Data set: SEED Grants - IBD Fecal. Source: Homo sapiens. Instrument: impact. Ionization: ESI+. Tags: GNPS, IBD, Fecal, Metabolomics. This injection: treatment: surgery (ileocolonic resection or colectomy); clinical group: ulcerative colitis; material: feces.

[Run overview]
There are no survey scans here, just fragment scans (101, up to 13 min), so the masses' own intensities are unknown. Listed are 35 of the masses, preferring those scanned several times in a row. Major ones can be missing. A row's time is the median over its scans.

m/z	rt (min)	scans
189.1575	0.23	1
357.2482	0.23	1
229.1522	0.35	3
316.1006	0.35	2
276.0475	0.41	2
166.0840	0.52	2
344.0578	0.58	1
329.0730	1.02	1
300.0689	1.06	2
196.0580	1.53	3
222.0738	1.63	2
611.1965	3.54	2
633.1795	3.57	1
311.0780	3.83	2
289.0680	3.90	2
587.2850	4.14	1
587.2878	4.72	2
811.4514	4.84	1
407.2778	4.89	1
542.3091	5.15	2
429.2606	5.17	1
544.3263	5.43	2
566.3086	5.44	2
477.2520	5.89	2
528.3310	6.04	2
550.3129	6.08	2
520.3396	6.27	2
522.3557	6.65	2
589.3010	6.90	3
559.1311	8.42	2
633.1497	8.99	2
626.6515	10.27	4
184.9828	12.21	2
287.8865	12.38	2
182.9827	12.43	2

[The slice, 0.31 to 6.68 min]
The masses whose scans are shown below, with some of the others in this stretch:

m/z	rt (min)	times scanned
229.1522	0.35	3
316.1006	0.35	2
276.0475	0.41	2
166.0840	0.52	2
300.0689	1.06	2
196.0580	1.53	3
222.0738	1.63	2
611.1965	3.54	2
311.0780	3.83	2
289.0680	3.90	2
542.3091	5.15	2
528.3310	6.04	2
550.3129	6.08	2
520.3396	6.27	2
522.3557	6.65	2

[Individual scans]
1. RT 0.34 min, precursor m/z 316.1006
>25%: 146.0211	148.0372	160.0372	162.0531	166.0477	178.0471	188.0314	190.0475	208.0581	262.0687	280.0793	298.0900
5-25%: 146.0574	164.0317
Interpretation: C13H18NO8+; most likely C13H17NO8 as [M+H]+. No structure assigned.
Ranked candidates for C13H17NO8 [M+H]+:
- O=C(O)c1cccc(O)c1NCC(=O)C(O)C(O)C(O)CO (in silico) 0.11
- O=C(O)c1cccc(O)c1NCC1(O)OC(CO)C(O)C1O (in silico) 0.04
- not listed 0.85
Annotated peaks:
- 146.0574 C9H8NO+
- 148.0372 C8H6NO2+
- 160.0372 C9H6NO2+
- 162.0531 C9H8NO2+
- 164.0317 C8H6NO3+
- 166.0477 C8H8NO3+
- 178.0471 C9H8NO3+
- 188.0314 C10H6NO3+
- 190.0475 C10H8NO3+
- 208.0581 C10H10NO4+
- 262.0687 C13H12NO5+ (3 H2O lost)
- 280.0793 C13H14NO6+ (2 H2O lost)
- 298.0900 C13H16NO7+ (H2O lost)

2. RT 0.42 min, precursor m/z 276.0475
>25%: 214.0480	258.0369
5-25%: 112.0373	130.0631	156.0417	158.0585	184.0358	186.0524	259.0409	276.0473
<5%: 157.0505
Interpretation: C13H10NO6+; most likely C13H9NO6 as [M+H]+. No structure assigned.
Annotated peaks:
- 112.0373 C5H6NO2+
- 130.0631 C9H8N+
- 156.0417 C10H6NO+
- 158.0585 C10H8NO+
- 184.0358 C11H6NO2+ (C2H4O4 lost)
- 186.0524 C11H8NO2+ (C2H2O4 lost)
- 214.0480 C12H8NO3+ (CH2O3 lost)
- 258.0369 C13H8NO5+ (H2O lost)
- 276.0473 precursor

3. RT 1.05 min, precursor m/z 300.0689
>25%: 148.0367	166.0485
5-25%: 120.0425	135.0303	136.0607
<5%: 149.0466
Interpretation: C12H14NO8+; most likely C12H13NO8 as [M+H]+. No structure assigned.
Annotated peaks:
- 120.0425 C7H6NO+
- 148.0367 C8H6NO2+
- 166.0485 C8H8NO3+

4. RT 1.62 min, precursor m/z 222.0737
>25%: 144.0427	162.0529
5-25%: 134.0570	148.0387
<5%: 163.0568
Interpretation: C11H12NO4+; most likely C11H11NO4 as [M+H]+. No structure assigned. Likely class: Indoles and derivatives.
Ranked candidates for C11H11NO4 [M+H]+:
- Methyl 5-hydroxyoxindole-3-acetate, COC(=O)CC1C(=O)Nc2ccc(O)cc21 0.11
- 3,5-dihydroxy-3-(2-oxopropyl)-1H-indol-2-one, CC(=O)CC1(O)C(=O)Nc2ccc(O)cc21 0.05
- not listed 0.84
Annotated peaks:
- 144.0427 C9H6NO+ (C2H6O3 lost)
- 148.0387 C8H6NO2+ (C3H6O2 lost)
- 162.0529 C9H8NO2+ (C2H4O2 lost)

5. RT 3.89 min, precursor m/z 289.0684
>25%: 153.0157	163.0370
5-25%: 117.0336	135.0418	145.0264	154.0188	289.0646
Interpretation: C15H12O6, seen as [M+H]+. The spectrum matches Eriodictyol, O=C1CC(c2ccc(O)c(O)c2)Oc2cc(O)cc(O)c21 (MSI level 2). Ambiguous: O=C1c2cc(O)cc(O)c2OCC1c1ccc(O)c(O)c1 fits too.
Annotated peaks:
- 117.0336 C8H5O+
- 135.0418 C8H7O2+
- 145.0264 C9H5O2+
- 153.0157 C7H5O4+
- 163.0370 C9H7O3+
- 289.0646 precursor

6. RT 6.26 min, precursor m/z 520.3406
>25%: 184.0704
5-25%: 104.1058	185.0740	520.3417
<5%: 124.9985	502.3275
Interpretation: [M+H]+ of LPC 18:2, C26H50NO7P (rule-based lipid annotation). Double-bond position and branching are not determined.
Annotated peaks:
- 104.1058 C5H14NO+
- 124.9985 C2H6O4P+
- 184.0704 C5H15NO4P+
- 502.3275 C26H49NO6P+ (H2O lost)

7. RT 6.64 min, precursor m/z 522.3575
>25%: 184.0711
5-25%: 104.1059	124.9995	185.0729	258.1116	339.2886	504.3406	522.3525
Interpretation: Level 3: LPC 18:1 | C26H52NO7P | [M+H]+. The chain is known only by its carbons and double bonds.
Annotated peaks:
- 104.1059 C5H14NO+
- 124.9995 C2H6O4P+
- 184.0711 C5H15NO4P+
- 504.3406 C26H51NO6P+ (H2O lost)
- 522.3525 precursor

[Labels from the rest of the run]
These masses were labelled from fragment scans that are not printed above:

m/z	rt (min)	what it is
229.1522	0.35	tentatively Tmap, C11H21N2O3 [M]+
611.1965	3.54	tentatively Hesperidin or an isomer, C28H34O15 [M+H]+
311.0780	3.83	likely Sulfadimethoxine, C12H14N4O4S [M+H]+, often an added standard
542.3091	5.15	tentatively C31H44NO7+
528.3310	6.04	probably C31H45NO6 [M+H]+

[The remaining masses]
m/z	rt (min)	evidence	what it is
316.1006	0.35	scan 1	probably C13H17NO8 [M+H]+
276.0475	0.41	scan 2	probably C13H9NO6 [M+H]+
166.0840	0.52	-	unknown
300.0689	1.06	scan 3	probably C12H13NO8 [M+H]+
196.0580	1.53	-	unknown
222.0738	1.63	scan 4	probably C11H11NO4 [M+H]+
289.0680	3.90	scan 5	putatively Eriodictyol or an isomer, C15H12O6 [M+H]+
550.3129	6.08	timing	probably [M+Na]+ of the molecule that gives 528.3310 (C31H45NO6)
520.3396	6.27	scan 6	LPC 18:2, C26H50NO7P [M+H]+
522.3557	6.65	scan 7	LPC 18:1, C26H52NO7P [M+H]+

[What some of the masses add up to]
- At 6.04 min, 2 masses probably come from one molecule, C31H45NO6: 528.3310 [M+H]+ and 550.3129 [M+Na]+.